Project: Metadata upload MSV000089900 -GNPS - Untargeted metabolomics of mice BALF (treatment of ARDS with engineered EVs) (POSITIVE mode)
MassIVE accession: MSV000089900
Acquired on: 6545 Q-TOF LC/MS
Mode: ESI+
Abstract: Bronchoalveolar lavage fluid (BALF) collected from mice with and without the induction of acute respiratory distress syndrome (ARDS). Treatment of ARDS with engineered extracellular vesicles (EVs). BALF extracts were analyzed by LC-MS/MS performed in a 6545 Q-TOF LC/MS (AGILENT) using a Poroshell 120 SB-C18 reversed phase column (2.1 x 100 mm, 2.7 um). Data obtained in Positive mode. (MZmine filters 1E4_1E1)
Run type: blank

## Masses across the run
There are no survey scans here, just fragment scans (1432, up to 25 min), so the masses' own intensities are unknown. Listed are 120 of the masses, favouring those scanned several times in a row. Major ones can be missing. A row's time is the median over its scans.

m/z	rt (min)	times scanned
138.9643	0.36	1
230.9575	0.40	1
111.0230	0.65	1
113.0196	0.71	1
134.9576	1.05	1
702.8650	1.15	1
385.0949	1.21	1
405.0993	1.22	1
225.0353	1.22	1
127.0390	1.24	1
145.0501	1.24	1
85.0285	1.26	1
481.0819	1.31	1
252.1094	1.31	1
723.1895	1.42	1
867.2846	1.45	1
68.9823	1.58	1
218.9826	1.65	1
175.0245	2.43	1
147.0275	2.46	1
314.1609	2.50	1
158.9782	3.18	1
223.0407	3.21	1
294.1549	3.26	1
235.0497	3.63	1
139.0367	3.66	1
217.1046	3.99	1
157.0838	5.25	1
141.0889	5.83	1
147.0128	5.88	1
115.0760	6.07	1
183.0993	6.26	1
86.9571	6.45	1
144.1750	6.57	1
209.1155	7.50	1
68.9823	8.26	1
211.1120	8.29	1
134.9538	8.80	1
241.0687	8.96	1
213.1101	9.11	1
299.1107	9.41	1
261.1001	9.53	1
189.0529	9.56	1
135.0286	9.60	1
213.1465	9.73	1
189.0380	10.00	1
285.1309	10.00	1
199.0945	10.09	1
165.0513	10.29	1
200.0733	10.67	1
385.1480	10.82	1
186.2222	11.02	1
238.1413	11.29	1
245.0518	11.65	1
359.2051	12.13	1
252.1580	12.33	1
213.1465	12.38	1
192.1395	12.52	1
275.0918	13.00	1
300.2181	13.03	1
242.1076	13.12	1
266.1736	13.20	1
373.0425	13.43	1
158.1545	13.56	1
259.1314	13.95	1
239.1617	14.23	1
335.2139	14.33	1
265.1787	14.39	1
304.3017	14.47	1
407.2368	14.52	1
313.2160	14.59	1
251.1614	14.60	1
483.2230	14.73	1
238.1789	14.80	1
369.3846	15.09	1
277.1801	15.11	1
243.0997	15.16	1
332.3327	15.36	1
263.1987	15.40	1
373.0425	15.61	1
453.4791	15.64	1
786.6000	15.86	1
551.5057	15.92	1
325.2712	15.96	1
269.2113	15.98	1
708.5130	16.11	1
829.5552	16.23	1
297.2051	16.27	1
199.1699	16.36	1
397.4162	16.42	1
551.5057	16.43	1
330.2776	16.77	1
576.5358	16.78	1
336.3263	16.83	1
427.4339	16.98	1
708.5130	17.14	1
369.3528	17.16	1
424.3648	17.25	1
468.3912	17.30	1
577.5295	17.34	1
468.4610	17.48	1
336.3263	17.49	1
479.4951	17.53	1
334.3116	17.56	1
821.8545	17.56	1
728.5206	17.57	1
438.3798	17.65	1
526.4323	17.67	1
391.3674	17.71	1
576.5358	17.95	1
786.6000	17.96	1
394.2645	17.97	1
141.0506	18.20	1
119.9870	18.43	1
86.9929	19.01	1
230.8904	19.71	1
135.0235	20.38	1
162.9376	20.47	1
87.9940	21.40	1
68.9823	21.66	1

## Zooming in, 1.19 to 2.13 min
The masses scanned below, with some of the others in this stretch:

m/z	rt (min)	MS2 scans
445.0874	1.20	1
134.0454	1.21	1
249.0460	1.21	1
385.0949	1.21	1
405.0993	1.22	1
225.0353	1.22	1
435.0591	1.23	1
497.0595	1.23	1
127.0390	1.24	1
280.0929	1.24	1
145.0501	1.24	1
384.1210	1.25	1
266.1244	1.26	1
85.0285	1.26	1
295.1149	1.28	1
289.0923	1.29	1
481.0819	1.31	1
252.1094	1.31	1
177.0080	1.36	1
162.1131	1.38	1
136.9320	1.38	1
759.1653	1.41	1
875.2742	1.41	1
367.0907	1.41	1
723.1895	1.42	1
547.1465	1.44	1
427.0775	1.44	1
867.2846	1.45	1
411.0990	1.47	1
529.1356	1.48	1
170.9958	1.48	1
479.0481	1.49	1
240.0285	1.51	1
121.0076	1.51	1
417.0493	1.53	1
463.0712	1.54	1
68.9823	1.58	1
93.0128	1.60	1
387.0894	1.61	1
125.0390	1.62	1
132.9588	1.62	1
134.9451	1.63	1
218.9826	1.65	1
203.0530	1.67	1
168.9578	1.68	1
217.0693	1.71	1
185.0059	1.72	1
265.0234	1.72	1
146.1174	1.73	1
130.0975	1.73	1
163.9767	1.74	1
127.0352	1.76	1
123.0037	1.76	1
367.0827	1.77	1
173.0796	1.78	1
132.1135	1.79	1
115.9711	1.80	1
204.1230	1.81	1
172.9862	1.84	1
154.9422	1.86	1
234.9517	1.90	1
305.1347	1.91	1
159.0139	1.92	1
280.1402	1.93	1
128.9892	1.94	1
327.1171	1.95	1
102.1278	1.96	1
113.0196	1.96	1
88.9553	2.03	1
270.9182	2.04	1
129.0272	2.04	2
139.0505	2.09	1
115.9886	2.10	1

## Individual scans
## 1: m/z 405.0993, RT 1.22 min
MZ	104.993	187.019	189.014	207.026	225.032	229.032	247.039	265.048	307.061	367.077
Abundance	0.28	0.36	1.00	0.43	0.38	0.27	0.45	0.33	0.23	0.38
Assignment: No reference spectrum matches. No confident formula. Precursor loses C6H12O6 to 225.032.

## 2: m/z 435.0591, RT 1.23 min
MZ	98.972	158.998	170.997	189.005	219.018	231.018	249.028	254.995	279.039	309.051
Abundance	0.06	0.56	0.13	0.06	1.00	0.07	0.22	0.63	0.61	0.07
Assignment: Reads as metal adduct ion.

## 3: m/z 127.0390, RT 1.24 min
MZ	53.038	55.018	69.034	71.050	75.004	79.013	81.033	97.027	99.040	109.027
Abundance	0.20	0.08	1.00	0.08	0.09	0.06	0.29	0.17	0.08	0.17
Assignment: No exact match. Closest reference: Monomethyl glutaric acid, COC(=O)CCCC(=O)O ([M+H-H2O]+ 129.0546), shifted by -2.0157 (-H2). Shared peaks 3, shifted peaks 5. Ion formula C6H7O3+. The link is tentative.
Annotated peaks: 109.027 = C6H5O2+ loss of H2O | 97.027 = C5H5O2+ loss of CH2O | 81.033 = C5H5O+ loss of CH2O2 | 71.050 = C4H7O+ loss of C2O2 | 69.034 = C4H5O+ loss of C2H2O2 | 55.018 = C3H3O+ loss of C3H4O2 | 53.038 = C4H5+ loss of C2H2O3

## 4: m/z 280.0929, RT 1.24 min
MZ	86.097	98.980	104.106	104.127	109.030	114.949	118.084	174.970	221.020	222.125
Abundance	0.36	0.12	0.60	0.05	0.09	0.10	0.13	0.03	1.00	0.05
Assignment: C8H20NO6P, seen as [M+Na]+; assigned to Glycero-3-phosphocholine, C[N+](C)(C)CCOP(=O)([O-])OCC(O)CO.
Candidates for C8H20NO6P [M+Na]+, with the chance of each: Glycero-3-phosphocholine, C[N+](C)(C)CCOP(=O)([O-])OCC(O)CO, p=0.95 | none of these, p=0.05
Annotated peaks: 221.020 = C5H11NaO6P+ loss of C3H9N | 109.030 = C6H5O2+ | 104.106 = C5H14NO+ choline | 86.097 = C5H12N+

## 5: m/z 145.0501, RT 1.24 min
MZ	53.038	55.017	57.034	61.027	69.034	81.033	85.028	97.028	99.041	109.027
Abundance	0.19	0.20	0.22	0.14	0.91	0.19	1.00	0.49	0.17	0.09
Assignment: Ion formula C6H9O4+; adduct and structure open.
Annotated peaks: 97.028 = C5H5O2+ loss of CH4O2 | 85.028 = C4H5O2+ loss of C2H4O2 | 81.033 = C5H5O+ loss of CH2O2 + H2O | 69.034 = C4H5O+ loss of C2H4O3 | 57.034 = C3H5O+ loss of C3H4O3 | 55.017 = C3H3O+ loss of C3H6O3 | 53.038 = C4H5+ loss of C2H4O4

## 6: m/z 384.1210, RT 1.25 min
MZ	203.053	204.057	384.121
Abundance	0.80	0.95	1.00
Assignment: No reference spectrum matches. Formula candidates: C19H18N3O6+ 0.20. Precursor loses C6H12O6 to 204.057.

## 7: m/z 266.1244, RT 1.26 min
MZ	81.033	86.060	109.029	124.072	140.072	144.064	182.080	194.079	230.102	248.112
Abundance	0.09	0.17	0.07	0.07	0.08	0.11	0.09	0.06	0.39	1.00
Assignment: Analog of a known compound (O=CC(NCC(O)C(O)CO)C(O)C(O)C(O)CO); mass difference -18.0106, -H2O. 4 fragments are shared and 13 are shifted. Ion formula C10H20NO7+. The scaffold is a hypothesis.
Annotated peaks: 248.112 = C10H18NO6+ loss of H2O | 230.102 = C10H16NO5+ loss of 2 H2O | 182.080 = C9H12NO3+ | 140.072 = C7H10NO2+ | 109.029 = C6H5O2+ | 86.060 = C4H8NO+ | 81.033 = C5H5O+

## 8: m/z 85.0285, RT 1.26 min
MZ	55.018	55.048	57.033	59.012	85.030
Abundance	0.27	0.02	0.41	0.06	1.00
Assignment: Ion formula C4H5O2+; adduct and structure open. May be an in-source fragment.
Annotated peaks: 85.030 = C4H5O2+ (precursor) | 59.012 = C2H3O2+ loss of C2H2 | 57.033 = C3H5O+ loss of CO | 55.018 = C3H3O+ loss of CH2O

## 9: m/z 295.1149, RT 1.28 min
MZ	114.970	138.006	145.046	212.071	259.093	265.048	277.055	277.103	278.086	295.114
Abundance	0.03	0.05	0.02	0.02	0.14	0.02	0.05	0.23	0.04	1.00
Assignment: Ion C10H19N2O8+, likely [M+H]+ of C10H18N2O8; structure open. A better scan would help confirm this.
Candidates for C10H18N2O8 [M+H]+, with the chance of each: Fructose-asparagine, NC(=O)CC(NCC(=O)C(O)C(O)C(O)CO)C(=O)O, p=0.25 | NC(=O)CC(NCC1(O)OCC(O)C(O)C1O)C(=O)O, p=0.03 | NC(=O)CC(NC(C=O)C(O)C(O)C(O)CO)C(=O)O (in silico), p=0.03 | none of these, p=0.69
Annotated peaks: 295.114 = C10H19N2O8+ (precursor) | 278.086 = C10H16NO8+ loss of NH3 | 277.103 = C10H17N2O7+ loss of H2O | 259.093 = C10H15N2O6+ loss of 2 H2O

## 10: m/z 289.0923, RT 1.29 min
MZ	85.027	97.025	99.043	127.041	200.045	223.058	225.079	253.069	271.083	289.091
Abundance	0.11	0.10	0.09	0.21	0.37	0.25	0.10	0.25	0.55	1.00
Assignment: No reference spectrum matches. No confident formula. Precursor loses H2O to 271.083, C6H10O5 to 127.041.

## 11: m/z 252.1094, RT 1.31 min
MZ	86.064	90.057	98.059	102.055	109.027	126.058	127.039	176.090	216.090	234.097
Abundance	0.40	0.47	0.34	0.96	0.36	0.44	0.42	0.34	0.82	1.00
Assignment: Ion formula probably C9H18NO7+.
Candidates for C9H17NO7 [M+H]+, with the chance of each: CC(OC(C(N)C=O)C(O)C(O)CO)C(=O)O, p=0.20 | N-(1-deoxy-fructopyranos-1-yl)-alanine betaine, CC(NCC1(O)OCC(O)C(O)C1O)C(=O)O, p=0.13 | N-(1-Deoxy-1-fructosyl)alanine, CC(NCC1(O)OC(CO)C(O)C1O)C(=O)O, p=0.06 | none of these, p=0.61
Annotated peaks: 234.097 = C9H16NO6+ loss of H2O | 216.090 = C9H14NO5+ loss of 2 H2O | 127.039 = C6H7O3+ | 102.055 = C4H8NO2+ | 98.059 = C5H8NO+ | 90.057 = C3H8NO2+

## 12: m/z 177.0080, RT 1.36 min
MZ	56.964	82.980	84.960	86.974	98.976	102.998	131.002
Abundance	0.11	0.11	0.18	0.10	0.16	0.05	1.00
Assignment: Reads as calcium adduct ion (CaC4H9O5+).

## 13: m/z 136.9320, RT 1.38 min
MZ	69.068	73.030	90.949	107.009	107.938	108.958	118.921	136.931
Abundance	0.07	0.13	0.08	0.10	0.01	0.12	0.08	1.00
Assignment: Reads as inorganic or metal-containing ion. A better scan would help confirm this.

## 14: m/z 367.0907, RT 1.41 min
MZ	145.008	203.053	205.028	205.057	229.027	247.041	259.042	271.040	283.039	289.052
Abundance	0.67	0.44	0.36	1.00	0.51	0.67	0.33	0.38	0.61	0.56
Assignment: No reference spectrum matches. Formula candidates: C17H14F3N2O4+ 0.08.

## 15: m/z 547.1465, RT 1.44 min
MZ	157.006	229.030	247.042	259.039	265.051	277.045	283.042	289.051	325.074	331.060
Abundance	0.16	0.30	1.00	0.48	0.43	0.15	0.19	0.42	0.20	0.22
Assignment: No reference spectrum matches. Formula candidates: C30H29O6P2+ 0.16.

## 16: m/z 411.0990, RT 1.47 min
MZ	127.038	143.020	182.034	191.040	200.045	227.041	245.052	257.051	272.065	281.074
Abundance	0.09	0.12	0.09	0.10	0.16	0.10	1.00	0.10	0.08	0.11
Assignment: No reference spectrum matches. Formula candidates: C16H19N4O7S+ 0.23.

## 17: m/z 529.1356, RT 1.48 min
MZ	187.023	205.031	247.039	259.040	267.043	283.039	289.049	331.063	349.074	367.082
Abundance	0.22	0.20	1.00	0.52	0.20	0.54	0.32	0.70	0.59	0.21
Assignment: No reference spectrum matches. Formula candidates: C24H26NaO12+ 0.10. Precursor loses C6H10O5 to 367.082, C6H12O6 to 349.074, C12H20O10 to 205.031.

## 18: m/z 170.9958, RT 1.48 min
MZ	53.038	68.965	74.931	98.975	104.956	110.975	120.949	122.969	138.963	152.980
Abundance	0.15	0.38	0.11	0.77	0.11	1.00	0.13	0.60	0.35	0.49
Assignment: Reads as inorganic or metal-containing ion.

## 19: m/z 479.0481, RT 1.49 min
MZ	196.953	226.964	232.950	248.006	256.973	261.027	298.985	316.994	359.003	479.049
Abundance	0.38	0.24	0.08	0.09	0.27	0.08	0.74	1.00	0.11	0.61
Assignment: Reads as inorganic or metal-containing ion.

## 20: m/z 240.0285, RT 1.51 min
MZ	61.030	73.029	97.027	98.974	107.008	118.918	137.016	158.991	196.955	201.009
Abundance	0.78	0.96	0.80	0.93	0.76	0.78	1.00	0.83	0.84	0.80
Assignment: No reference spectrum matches. No confident formula.

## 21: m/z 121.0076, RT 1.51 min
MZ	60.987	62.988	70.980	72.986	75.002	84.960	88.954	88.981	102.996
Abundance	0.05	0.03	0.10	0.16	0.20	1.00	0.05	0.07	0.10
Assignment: Reads as inorganic or metal-containing ion.

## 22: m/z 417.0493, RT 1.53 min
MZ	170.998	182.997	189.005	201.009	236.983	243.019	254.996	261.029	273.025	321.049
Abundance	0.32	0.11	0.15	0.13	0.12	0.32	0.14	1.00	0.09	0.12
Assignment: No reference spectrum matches. No confident formula. Precursor loses C6H10O5 to 254.996, C6H12O6 to 236.983.

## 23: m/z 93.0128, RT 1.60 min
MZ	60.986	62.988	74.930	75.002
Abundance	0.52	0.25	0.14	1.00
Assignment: Ion CH5N2OS+, likely [M+H]+ of CH4N2OS; structure open.
Candidates for CH4N2OS [M+H]+, with the chance of each: hydroxythiourea, NC(=S)NO, p=0.06 | diazenyl-methyl-oxidosulfanium, C[S+]([O-])N=N, p=0.06 | hydroxy (1E)-N-aminomethanimidothioate, NN=CSO, p=0.04 | hydroxy carbamimidothioate, N=C(N)SO, p=0.03 | methoxysulfanyldiazene, COSN=N, p=0.03 | none of these, p=0.78

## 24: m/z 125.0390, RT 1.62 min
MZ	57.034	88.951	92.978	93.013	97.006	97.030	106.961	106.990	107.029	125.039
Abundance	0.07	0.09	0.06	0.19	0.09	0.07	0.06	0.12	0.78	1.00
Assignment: Reads as aluminium adduct ion (AlC2H10O4+).

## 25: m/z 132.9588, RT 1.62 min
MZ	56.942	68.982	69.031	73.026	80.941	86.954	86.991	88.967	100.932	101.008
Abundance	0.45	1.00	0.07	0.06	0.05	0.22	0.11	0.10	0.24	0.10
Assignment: Reads as inorganic or metal-containing ion.

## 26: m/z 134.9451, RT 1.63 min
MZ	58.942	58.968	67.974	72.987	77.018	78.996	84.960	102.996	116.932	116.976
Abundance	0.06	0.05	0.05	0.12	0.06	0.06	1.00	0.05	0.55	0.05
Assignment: Reads as inorganic or metal-containing ion.

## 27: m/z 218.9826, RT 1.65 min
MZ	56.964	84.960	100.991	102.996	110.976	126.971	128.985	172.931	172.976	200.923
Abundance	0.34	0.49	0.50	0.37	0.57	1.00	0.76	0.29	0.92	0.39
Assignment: Ion formula probably C3H9O7P2+.
Annotated peaks: 172.976 = C2H7O5P2+ loss of CH2O2 | 128.985 = CH7O3P2+ loss of C2H2O4 | 126.971 = CH5O3P2+ loss of C2H4O4

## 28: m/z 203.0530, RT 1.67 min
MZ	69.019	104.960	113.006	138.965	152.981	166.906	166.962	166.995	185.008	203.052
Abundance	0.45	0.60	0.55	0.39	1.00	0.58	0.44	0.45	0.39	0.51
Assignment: Reads as inorganic or metal-containing ion. A better scan would help confirm this.

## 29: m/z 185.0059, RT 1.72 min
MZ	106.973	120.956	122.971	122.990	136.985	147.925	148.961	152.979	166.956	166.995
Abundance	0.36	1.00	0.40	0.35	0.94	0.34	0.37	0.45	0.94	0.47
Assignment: Reads as inorganic or metal-containing ion.

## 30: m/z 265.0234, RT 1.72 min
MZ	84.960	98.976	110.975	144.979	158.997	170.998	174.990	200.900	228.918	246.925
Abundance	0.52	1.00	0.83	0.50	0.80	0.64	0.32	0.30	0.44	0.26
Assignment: Reads as calcium adduct ion (CaC7H13O8+). A better scan would help confirm this.

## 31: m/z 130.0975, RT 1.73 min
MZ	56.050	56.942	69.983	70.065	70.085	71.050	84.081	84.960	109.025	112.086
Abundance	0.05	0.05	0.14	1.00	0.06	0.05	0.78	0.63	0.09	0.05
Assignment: Ion formula probably C5H12N3O+. The call may need more than this one scan.

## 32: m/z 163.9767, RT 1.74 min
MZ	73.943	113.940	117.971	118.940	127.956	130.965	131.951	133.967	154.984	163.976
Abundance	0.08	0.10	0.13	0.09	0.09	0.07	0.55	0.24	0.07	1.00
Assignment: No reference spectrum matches. No confident formula. Precursor loses CH2O to 133.967, CH4O to 131.951, 2 H2O to 127.956, CH2O2 to 117.971.

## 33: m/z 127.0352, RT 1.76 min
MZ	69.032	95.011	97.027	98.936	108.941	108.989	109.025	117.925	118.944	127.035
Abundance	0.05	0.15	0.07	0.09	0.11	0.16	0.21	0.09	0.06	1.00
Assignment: Reads as magnesium adduct ion (MgC3H7N2O2+). A better scan would help confirm this.

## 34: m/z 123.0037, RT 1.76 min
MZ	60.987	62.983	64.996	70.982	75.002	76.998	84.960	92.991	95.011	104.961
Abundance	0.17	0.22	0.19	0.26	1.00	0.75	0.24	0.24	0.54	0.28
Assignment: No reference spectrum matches. No confident formula. Precursor loses CH2O2 to 76.998, C2H4O2 to 62.983.

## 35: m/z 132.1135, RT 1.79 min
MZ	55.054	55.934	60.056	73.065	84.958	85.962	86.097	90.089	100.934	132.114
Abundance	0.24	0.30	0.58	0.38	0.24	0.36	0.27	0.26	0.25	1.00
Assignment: Ion C5H14N3O+, likely [M+H]+ of C5H13N3O; structure open. Much of the strong signal is not assigned to this ion.

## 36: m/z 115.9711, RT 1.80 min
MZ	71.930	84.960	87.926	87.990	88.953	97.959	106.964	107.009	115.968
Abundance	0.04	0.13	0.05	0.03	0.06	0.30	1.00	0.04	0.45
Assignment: Reads as inorganic or metal-containing ion.

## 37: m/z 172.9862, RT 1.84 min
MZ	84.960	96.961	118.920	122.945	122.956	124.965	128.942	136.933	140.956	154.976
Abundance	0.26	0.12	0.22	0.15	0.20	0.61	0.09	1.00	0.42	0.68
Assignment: Reads as inorganic or metal-containing ion.

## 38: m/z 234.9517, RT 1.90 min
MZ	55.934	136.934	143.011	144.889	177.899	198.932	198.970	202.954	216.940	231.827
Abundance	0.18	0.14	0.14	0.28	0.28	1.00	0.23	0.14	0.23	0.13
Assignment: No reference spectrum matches. No confident formula. Precursor loses H2O to 216.940, 2 H2O to 198.932.

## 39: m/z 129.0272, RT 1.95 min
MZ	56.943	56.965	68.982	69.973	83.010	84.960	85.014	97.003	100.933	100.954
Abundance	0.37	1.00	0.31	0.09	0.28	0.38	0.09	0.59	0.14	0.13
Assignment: Reads as inorganic or metal-containing ion. A better scan would help confirm this.

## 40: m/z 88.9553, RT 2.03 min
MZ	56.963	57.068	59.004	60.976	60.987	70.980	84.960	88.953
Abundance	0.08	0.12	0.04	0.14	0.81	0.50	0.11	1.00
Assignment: Reads as inorganic or metal-containing ion.

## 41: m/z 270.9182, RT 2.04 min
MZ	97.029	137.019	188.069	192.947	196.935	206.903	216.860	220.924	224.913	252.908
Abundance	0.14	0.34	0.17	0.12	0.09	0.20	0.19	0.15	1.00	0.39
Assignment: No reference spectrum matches. No confident formula. Precursor loses H2O to 252.908, CH2O2 to 224.913, CH2O2 + H2O to 206.903.

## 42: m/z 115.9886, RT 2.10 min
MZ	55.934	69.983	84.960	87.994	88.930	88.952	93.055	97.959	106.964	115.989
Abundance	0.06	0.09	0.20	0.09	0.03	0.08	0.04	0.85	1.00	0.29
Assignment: Reads as inorganic or metal-containing ion.

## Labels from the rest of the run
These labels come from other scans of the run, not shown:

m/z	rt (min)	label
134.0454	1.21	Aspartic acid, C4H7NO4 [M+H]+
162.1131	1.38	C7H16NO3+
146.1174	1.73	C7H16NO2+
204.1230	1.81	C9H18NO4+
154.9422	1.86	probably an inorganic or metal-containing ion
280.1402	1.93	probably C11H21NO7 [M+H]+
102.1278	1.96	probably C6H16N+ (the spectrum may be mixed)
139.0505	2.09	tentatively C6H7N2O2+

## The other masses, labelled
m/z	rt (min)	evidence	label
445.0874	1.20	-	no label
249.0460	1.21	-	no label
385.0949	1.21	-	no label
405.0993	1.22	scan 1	no label
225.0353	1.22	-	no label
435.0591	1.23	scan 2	probably a metal adduct ion
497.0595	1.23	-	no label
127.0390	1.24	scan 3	C6H7O3+
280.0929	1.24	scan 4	Glycero-3-phosphocholine, C8H20NO6P [M+Na]+
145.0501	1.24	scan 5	C6H9O4+
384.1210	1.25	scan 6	no label
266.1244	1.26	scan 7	C10H20NO7+
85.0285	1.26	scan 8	C4H5O2+
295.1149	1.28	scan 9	probably C10H18N2O8 [M+H]+
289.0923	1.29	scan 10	no label
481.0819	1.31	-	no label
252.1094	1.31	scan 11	tentatively C9H18NO7+
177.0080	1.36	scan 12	probably a calcium adduct ion
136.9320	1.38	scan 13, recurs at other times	probably an inorganic or metal-containing ion (perhaps background, or a peak's tail)
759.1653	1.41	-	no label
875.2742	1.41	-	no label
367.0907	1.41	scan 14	no label
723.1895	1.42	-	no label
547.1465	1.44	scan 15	no label
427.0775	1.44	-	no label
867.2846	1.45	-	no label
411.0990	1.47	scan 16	no label
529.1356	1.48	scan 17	no label
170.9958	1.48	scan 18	probably an inorganic or metal-containing ion
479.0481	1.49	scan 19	probably an inorganic or metal-containing ion
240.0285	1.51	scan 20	no label
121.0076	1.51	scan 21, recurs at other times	probably an inorganic or metal-containing ion (perhaps background, or a peak's tail)
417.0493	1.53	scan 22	no label
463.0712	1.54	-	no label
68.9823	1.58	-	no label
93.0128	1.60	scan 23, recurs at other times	probably CH4N2OS [M+H]+ (perhaps background, or a peak's tail)
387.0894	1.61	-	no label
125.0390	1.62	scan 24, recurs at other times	probably an aluminium adduct ion (perhaps background, or a peak's tail)
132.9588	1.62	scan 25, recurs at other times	probably an inorganic or metal-containing ion (perhaps background, or a peak's tail)
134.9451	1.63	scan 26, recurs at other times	probably an inorganic or metal-containing ion (perhaps background, or a peak's tail)
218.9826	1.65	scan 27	tentatively C3H9O7P2+
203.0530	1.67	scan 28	probably an inorganic or metal-containing ion
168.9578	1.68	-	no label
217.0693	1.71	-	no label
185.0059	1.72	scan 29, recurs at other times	probably an inorganic or metal-containing ion (perhaps background, or a peak's tail)
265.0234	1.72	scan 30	probably a calcium adduct ion
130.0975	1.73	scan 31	tentatively C5H12N3O+
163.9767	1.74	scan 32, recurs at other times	no label (perhaps background, or a peak's tail)
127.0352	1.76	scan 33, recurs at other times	probably a magnesium adduct ion (perhaps background, or a peak's tail)
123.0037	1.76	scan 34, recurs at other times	no label (perhaps background, or a peak's tail)
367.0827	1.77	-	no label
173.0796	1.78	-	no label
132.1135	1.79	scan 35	probably C5H13N3O [M+H]+ (the spectrum may be mixed)
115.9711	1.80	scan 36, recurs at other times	probably an inorganic or metal-containing ion (perhaps background, or a peak's tail)
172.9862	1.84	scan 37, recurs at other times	probably an inorganic or metal-containing ion (perhaps background, or a peak's tail)
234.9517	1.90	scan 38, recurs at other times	no label (perhaps background, or a peak's tail)
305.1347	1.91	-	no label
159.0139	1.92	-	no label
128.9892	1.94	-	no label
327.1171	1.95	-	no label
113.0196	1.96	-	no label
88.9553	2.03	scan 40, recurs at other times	probably an inorganic or metal-containing ion (perhaps background, or a peak's tail)
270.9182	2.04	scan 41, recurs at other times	no label (perhaps background, or a peak's tail)
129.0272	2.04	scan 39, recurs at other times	probably an inorganic or metal-containing ion (perhaps background, or a peak's tail)
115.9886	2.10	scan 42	probably an inorganic or metal-containing ion